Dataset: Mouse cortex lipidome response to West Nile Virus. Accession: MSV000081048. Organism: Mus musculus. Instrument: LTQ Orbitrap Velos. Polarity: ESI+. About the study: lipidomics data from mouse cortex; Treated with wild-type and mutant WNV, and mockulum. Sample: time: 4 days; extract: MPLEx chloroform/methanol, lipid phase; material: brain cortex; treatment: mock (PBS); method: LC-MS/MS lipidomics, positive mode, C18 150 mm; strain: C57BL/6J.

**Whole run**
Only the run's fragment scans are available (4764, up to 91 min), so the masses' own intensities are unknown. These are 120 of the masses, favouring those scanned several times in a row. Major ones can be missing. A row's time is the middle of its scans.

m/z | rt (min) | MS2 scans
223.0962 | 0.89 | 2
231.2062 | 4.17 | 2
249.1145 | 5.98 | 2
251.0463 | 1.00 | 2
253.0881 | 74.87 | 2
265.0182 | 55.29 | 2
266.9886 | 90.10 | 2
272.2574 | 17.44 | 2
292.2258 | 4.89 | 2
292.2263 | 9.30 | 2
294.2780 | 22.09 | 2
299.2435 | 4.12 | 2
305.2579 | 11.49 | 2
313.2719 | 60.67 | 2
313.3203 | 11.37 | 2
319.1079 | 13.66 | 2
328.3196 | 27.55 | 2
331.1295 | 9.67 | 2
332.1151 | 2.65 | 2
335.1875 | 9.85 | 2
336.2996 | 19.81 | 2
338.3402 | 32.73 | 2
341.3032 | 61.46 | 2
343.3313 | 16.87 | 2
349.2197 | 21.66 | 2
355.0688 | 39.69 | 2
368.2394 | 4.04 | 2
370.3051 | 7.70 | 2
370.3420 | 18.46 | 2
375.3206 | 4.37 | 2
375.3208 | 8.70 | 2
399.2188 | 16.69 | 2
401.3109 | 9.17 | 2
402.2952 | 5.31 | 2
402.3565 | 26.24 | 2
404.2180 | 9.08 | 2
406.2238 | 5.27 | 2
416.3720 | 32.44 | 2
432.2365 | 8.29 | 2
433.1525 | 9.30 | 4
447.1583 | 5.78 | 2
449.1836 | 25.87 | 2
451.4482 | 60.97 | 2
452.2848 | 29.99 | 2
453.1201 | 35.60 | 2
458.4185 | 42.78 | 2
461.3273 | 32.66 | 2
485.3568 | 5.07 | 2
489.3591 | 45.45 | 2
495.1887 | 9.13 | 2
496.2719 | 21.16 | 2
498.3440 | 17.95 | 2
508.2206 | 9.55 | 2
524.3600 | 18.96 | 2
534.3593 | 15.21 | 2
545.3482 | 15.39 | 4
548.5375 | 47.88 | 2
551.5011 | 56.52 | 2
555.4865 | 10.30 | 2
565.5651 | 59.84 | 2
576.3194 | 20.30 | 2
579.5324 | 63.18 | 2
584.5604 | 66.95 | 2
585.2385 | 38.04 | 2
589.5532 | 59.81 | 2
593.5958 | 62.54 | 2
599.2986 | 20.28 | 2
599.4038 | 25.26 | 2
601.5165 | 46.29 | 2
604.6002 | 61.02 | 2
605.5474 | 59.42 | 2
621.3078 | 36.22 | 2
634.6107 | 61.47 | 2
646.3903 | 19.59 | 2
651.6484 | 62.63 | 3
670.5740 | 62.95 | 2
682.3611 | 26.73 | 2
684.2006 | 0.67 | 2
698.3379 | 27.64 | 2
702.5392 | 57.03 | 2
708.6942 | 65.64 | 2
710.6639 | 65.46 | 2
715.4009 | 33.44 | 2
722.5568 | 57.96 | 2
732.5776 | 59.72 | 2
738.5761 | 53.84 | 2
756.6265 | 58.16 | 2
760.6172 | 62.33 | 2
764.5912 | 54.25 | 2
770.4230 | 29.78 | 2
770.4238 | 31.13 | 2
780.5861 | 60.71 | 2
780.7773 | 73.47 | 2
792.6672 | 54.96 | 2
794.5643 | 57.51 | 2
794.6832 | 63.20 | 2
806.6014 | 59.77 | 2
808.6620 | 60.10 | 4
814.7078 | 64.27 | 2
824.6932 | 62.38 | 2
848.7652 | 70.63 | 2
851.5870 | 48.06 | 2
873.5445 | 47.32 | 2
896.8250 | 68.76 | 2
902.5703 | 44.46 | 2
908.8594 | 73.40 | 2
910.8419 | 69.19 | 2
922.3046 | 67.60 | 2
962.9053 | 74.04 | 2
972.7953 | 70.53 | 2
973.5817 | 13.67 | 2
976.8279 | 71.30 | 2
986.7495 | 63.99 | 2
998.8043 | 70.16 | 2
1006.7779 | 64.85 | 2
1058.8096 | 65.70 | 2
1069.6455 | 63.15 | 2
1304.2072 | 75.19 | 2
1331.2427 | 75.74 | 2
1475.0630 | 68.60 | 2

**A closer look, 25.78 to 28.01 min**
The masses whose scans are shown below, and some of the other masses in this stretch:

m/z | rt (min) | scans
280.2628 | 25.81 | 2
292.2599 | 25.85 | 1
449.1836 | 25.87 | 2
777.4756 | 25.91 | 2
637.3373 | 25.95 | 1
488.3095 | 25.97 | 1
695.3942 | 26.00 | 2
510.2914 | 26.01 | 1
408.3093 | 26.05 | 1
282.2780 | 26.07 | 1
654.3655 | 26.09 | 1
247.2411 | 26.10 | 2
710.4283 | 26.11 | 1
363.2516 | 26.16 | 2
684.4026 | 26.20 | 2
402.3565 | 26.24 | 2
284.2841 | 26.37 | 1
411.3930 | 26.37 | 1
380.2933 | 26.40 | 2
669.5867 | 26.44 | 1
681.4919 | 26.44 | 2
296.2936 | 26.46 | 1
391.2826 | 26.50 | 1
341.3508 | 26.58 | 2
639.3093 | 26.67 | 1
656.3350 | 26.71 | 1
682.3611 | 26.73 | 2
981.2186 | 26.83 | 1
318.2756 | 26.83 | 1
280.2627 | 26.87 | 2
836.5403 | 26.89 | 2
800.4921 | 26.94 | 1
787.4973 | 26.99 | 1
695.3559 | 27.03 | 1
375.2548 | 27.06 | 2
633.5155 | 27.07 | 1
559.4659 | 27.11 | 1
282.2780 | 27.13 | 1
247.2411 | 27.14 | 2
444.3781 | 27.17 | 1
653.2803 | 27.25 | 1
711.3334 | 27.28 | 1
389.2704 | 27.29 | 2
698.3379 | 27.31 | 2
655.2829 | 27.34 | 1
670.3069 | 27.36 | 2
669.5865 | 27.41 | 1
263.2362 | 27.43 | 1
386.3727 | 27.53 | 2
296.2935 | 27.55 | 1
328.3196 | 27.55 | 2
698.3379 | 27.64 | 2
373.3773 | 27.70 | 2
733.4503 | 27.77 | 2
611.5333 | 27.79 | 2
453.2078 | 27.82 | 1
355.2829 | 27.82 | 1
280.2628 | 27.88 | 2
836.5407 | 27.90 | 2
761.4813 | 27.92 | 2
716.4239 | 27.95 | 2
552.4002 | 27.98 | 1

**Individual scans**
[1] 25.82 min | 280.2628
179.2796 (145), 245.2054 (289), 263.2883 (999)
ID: Ion formula C18H34NO+; adduct and structure open. This scan alone may not settle the call. Some main peaks are unassigned, so the spectrum may be mixed.

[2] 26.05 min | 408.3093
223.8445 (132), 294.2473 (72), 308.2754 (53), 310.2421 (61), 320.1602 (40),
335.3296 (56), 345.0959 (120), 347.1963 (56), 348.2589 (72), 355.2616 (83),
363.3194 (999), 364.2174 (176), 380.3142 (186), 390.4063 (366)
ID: Tentative composition C24H42NO4+.

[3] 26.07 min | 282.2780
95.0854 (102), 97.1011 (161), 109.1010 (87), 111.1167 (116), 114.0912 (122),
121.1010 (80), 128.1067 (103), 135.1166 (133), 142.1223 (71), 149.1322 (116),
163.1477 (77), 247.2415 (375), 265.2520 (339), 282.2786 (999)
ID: A weak lead: FA 18:1 amide, C18H35NO, [M+H]+.
Annotated peaks: 282.2786 = C18H36NO+ precursor; 265.2520 = C18H33O+; 247.2415 = C18H31+; 149.1322 = C11H17+; 142.1223 = C8H16NO+; 135.1166 = C10H15+; 128.1067 = C7H14NO+; 121.1010 = C9H13+; 114.0912 = C6H12NO+; 111.1167 = C8H15+; 109.1010 = C8H13+; 97.1011 = C7H13+; 95.0854 = C7H11+

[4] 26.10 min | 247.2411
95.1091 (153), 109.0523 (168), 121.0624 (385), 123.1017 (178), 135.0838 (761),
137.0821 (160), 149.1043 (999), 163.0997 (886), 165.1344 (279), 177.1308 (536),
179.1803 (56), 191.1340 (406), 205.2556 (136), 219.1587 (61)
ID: Ion formula C18H31+; adduct and structure open. This scan alone may not settle the call. Some main peaks are unassigned, so the spectrum may be mixed.

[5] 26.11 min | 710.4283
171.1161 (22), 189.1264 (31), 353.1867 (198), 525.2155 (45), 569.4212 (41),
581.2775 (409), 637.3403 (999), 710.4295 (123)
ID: Candidate ion formulas, none certain: C38H66NO7P2+ 0.29.

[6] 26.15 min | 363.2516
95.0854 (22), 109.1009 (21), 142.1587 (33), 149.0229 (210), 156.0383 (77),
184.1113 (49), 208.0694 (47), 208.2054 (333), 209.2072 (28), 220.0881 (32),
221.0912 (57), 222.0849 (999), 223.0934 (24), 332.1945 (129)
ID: Ion formula C22H35O4+; adduct and structure open. This scan alone may not settle the call.

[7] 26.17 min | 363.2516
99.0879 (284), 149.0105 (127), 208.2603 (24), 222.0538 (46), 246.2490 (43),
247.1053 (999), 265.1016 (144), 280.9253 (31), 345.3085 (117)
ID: Ion formula C22H35O4+; adduct and structure open. This scan alone may not settle the call. Some main peaks are unassigned, so the spectrum may be mixed.

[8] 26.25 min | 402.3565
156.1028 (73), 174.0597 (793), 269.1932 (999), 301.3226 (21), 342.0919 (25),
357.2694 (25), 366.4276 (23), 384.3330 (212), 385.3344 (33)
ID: Ion formula C23H48NO4+; adduct and structure open. This scan alone may not settle the call. Some main peaks are unassigned, so the spectrum may be mixed.

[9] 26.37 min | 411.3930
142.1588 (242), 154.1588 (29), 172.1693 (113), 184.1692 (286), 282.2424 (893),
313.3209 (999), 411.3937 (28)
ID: C25H51N2O2+; most likely C25H50N2O2 as [M+H]+. No structure assigned. Likely class: Fatty Acyls.
Annotated peaks: 411.3937 = C25H51N2O2+ precursor; 313.3209 = C19H41N2O+; 282.2424 = C17H32NO2+; 184.1692 = C11H22NO+; 172.1693 = C10H22NO+; 142.1588 = C9H20N+

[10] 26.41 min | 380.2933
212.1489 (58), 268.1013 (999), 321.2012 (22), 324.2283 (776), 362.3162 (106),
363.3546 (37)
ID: Ion formula C26H38NO+; adduct and structure open. This scan alone may not settle the call.

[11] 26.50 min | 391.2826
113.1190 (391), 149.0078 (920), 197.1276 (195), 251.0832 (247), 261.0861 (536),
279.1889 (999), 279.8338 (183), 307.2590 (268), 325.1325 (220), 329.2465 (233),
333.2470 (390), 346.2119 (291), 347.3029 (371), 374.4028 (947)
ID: Tentative composition C24H39O4+.

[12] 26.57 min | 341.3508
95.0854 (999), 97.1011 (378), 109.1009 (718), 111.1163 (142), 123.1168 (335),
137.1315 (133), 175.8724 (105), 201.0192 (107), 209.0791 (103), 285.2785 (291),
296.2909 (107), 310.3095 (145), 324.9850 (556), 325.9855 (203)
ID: Tentative composition C21H45N2O+.
Annotated peaks: 310.3095 = C20H40NO+; 137.1315 = C10H17+; 123.1168 = C9H15+; 111.1163 = C8H15+; 109.1009 = C8H13+; 97.1011 = C7H13+; 95.0854 = C7H11+
Structure candidates for C21H44N2O [M+H]+, most likely first: 14% N-[3-(dimethylamino)propyl]hexadecanamide, CCCCCCCCCCCCCCCC(=O)NCCCN(C)C; 86% something else

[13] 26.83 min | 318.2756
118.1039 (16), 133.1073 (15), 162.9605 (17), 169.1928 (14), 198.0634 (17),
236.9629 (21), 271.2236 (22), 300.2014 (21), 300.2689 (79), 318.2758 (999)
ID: Tentative composition C19H37NNaO+. This scan alone may not settle the call.

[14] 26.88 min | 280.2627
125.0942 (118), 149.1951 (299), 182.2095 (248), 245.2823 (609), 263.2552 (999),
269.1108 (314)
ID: Tentative composition C18H34NO+.

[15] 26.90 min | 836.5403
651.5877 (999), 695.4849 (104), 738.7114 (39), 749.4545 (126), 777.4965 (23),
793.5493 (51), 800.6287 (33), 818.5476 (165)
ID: Ion formula C46H79NO10P+; adduct and structure open. This scan alone may not settle the call.

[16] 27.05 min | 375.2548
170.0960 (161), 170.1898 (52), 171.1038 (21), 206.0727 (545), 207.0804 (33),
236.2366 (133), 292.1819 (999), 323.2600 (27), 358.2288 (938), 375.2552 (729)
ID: Candidate ion formulas, none certain: C23H36ClN2+ 0.42. Losses from the precursor: NH3 to 358.2288. By mass alone: 170.1898 C11H24N+, 170.0960 C12H12N+.

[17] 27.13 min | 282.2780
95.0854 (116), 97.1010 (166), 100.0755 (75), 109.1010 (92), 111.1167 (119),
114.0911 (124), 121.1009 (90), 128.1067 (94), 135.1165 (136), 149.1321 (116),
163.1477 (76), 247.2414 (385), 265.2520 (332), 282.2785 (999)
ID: A weak lead: FA 18:1 amide, C18H35NO, [M+H]+.
Annotated peaks: 282.2785 = C18H36NO+ precursor; 265.2520 = C18H33O+; 247.2414 = C18H31+; 149.1321 = C11H17+; 135.1165 = C10H15+; 128.1067 = C7H14NO+; 121.1009 = C9H13+; 114.0911 = C6H12NO+; 111.1167 = C8H15+; 109.1010 = C8H13+; 100.0755 = C5H10NO+; 97.1010 = C7H13+; 95.0854 = C7H11+

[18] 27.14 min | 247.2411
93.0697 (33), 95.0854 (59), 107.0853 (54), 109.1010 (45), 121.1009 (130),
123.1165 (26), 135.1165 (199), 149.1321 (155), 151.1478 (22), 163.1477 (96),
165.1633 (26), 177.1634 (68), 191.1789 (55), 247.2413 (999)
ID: Ion formula C18H31+; adduct and structure open.
Annotated peaks: 247.2413 = C18H31+ precursor; 191.1789 = C14H23+; 177.1634 = C13H21+; 165.1633 = C12H21+; 163.1477 = C12H19+; 151.1478 = C11H19+; 149.1321 = C11H17+; 135.1165 = C10H15+; 123.1165 = C9H15+; 121.1009 = C9H13+; 109.1010 = C8H13+; 107.0853 = C8H11+; 95.0854 = C7H11+; 93.0697 = C7H9+

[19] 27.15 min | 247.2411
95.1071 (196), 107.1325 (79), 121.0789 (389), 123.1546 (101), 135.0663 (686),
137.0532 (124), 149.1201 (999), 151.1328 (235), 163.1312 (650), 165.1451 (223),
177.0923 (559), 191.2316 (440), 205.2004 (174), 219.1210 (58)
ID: Ion formula C18H31+; adduct and structure open. This scan alone may not settle the call. Some main peaks are unassigned, so the spectrum may be mixed.

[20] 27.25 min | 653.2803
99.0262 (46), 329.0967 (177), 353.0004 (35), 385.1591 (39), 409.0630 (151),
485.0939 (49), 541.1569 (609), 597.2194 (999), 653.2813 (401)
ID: Candidate ion formulas, none certain: C36H42N2NaO8+ 0.10. Losses from the precursor: C4H8 to 597.2194.

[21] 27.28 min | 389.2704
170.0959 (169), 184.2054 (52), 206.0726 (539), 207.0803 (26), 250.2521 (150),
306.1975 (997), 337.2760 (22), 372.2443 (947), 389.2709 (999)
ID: Candidate ion formulas, none certain: C24H38ClN2+ 0.46. Losses from the precursor: NH3 to 372.2443. By mass alone: 170.0959 C12H12N+.

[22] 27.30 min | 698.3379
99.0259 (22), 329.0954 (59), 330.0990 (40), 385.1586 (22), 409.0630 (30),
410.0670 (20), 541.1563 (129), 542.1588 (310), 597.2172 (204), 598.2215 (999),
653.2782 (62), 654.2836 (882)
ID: C38H46FN7O3P+ fits the precursor's mass; [M+H]+ of C38H45FN7O3P. Structure not assigned.
Annotated peaks: 654.2836 = C36H40FN6O3P+•; 653.2782 = C36H39FN6O3P+; 598.2215 = C32H32FN6O3P+•; 597.2172 = C32H31FN6O3P+; 542.1588 = C28H24FN6O3P+•; 541.1563 = C28H23FN6O3P+

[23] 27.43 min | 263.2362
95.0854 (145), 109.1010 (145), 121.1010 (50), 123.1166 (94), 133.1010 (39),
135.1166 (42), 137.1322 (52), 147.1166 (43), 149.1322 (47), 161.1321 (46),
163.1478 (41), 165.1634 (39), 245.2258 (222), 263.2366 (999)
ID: Ion formula C18H31O+; adduct and structure open. Likely class: Fatty Acyls.
Annotated peaks: 263.2366 = C18H31O+ precursor; 245.2258 = C18H29+; 165.1634 = C12H21+; 163.1478 = C12H19+; 161.1321 = C12H17+; 149.1322 = C11H17+; 147.1166 = C11H15+; 137.1322 = C10H17+; 135.1166 = C10H15+; 133.1010 = C10H13+; 123.1166 = C9H15+; 121.1010 = C9H13+; 109.1010 = C8H13+; 95.0854 = C7H11+

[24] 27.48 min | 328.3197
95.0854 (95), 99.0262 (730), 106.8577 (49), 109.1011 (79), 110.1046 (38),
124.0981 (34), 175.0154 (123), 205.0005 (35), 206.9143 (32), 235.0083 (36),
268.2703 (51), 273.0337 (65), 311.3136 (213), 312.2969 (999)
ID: Tentative composition C20H42NO2+. Some main peaks are unassigned, so the spectrum may be mixed.

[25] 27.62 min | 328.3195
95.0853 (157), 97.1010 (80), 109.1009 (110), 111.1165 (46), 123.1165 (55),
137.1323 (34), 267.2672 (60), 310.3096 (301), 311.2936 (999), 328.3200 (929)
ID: [M+H]+ of C20H41NO2; probably NAE 18:0, CCCCCCCCCCCCCCCCCC(=O)NCCO or a near isomer. Likely class: Organonitrogen compounds.
Annotated peaks: 328.3200 = C20H42NO2+ precursor; 311.2936 = C20H39O2+; 310.3096 = C20H40NO+; 267.2672 = C18H35O+; 123.1165 = C9H15+; 111.1165 = C8H15+; 109.1009 = C8H13+; 97.1010 = C7H13+; 95.0853 = C7H11+

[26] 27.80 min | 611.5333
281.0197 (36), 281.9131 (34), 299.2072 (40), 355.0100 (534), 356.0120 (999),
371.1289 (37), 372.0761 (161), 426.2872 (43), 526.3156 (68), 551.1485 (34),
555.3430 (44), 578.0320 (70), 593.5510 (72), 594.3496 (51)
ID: Reads as siloxane background ion. This scan alone may not settle the call.

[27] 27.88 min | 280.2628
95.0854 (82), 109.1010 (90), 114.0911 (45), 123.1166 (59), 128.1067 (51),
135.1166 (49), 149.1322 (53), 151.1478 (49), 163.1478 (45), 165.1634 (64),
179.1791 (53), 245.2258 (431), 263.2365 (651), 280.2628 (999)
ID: Ion formula C18H34NO+; adduct and structure open. Likely class: Fatty Acyls.
Annotated peaks: 280.2628 = C18H34NO+ precursor; 263.2365 = C18H31O+; 245.2258 = C18H29+; 179.1791 = C13H23+; 165.1634 = C12H21+; 163.1478 = C12H19+; 151.1478 = C11H19+; 149.1322 = C11H17+; 135.1166 = C10H15+; 128.1067 = C7H14NO+; 123.1166 = C9H15+; 114.0911 = C6H12NO+; 109.1010 = C8H13+; 95.0854 = C7H11+

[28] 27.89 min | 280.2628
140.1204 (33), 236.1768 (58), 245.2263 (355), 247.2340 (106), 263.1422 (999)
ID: Tentative composition C18H34NO+. Some main peaks are unassigned, so the spectrum may be mixed.

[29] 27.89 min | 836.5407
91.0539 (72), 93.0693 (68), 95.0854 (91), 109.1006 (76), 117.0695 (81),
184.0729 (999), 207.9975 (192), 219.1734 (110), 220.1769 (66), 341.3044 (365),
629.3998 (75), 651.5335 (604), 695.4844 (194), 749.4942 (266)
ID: phosphatidylserine; PS 40:6; C46H78NO10P; [M+H]+.
Annotated peaks: 341.3044 = C21H41O3+; 219.1734 = C15H23O+; 117.0695 = C9H9+; 109.1006 = C8H13+; 95.0854 = C7H11+; 93.0693 = C7H9+; 91.0539 = C7H7+

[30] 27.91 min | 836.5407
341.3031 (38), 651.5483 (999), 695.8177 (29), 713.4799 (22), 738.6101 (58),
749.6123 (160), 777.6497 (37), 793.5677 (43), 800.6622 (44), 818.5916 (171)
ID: Tentative composition C46H79NO10P+. Likely class: Glycerophospholipids. This scan alone may not settle the call.
Annotated peaks: 651.5483 = C40H76O4P+

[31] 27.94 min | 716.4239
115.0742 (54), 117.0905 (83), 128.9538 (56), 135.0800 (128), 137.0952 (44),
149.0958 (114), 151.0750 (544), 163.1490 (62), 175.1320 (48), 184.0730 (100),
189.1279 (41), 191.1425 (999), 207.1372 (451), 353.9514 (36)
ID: Tentative composition C42H58N3O7+.
Annotated peaks: 207.1372 = C13H19O2+; 191.1425 = C13H19O+; 189.1279 = C13H17O+; 175.1320 = C9H19O3+; 151.0750 = C9H11O2+; 149.0958 = C10H13O+; 137.0952 = C9H13O+; 135.0800 = C9H11O+; 117.0905 = C6H13O2+; 115.0742 = C6H11O2+
Structure candidates for C42H57N3O7 [M+H]+, most likely first: 16% Cc1cc(C(C)(C)C)c(O)c(C)c1Cn1c(=O)n(Cc2c(C)cc(C(C)(C)C)c(O)c2C)c(=O)n(Cc2c(C)c(O)c(C(C)(C)C)c(O)c2C)c1=O (in silico); 84% something else

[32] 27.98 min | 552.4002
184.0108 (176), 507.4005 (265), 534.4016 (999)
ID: Ion formula C28H59NO7P+; adduct and structure open. This scan alone may not settle the call. Some main peaks are unassigned, so the spectrum may be mixed.

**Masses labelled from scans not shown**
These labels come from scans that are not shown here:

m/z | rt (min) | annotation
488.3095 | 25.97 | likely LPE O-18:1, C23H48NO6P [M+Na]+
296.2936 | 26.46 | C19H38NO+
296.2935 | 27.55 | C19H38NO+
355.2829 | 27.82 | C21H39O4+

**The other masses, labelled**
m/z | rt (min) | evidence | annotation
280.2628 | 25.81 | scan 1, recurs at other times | probably C18H34NO+ (the spectrum may be mixed) (perhaps background, or a peak's tail)
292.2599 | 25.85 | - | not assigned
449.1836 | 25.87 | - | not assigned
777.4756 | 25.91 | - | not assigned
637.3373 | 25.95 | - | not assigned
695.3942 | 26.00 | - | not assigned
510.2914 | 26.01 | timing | probably [M+2Na-H]+ of the molecule that gives 488.3095 (likely LPE O-18:1)
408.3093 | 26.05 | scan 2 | tentatively C24H42NO4+
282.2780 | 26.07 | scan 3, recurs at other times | tentatively FA 18:1 amide, C18H35NO [M+H]+, usually a lab contaminant (perhaps background, or a peak's tail)
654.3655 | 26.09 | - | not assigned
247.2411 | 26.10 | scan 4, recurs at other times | probably C18H31+ (the spectrum may be mixed) (perhaps background, or a peak's tail)
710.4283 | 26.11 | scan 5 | not assigned
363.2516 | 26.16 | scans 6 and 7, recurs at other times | probably C22H35O4+ (perhaps background, or a peak's tail)
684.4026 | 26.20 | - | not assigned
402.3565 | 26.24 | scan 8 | probably C23H48NO4+ (the spectrum may be mixed)
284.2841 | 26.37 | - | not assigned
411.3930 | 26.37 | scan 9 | probably C25H50N2O2 [M+H]+
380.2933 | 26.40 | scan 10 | probably C26H38NO+
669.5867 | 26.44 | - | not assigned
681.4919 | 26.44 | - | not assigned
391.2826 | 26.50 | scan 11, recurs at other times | tentatively C24H39O4+ (perhaps background, or a peak's tail)
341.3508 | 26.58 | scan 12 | tentatively C21H45N2O+
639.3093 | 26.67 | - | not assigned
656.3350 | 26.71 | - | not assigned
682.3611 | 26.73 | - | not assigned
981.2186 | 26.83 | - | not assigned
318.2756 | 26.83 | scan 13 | tentatively C19H37NNaO+
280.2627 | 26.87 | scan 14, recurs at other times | tentatively C18H34NO+ (perhaps background, or a peak's tail)
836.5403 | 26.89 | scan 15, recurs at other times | probably C46H79NO10P+ (perhaps background, or a peak's tail)
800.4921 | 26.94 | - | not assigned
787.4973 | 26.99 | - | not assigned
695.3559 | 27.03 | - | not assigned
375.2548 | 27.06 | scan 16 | not assigned
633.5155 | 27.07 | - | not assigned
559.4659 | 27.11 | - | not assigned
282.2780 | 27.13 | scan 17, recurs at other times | tentatively FA 18:1 amide, C18H35NO [M+H]+, usually a lab contaminant (perhaps background, or a peak's tail)
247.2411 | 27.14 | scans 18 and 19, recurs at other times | C18H31+ (perhaps background, or a peak's tail)
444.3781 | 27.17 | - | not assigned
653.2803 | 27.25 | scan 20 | not assigned
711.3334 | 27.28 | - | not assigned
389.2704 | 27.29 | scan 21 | not assigned
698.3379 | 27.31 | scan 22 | probably C38H45FN7O3P [M+H]+
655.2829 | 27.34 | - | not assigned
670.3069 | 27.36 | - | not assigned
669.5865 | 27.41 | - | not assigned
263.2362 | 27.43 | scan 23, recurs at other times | C18H31O+ (perhaps background, or a peak's tail)
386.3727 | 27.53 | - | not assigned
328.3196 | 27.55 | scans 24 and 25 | likely NAE 18:0 or an isomer, C20H41NO2 [M+H]+
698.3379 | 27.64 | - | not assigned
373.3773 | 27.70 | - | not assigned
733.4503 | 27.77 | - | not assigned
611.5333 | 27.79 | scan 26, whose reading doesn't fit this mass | not assigned
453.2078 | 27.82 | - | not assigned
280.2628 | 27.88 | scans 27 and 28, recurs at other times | C18H34NO+ (perhaps background, or a peak's tail)
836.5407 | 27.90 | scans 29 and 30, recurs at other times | PS 40:6, C46H78NO10P [M+H]+ (perhaps background, or a peak's tail)
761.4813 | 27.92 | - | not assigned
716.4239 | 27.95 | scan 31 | tentatively C42H58N3O7+
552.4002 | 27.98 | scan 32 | probably C28H59NO7P+ (the spectrum may be mixed)

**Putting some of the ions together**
- At 25.97 min, 2 masses probably come from one molecule, likely LPE O-18:1 (C23H48NO6P): 488.3095 [M+Na]+ and 510.2914 [M+2Na-H]+.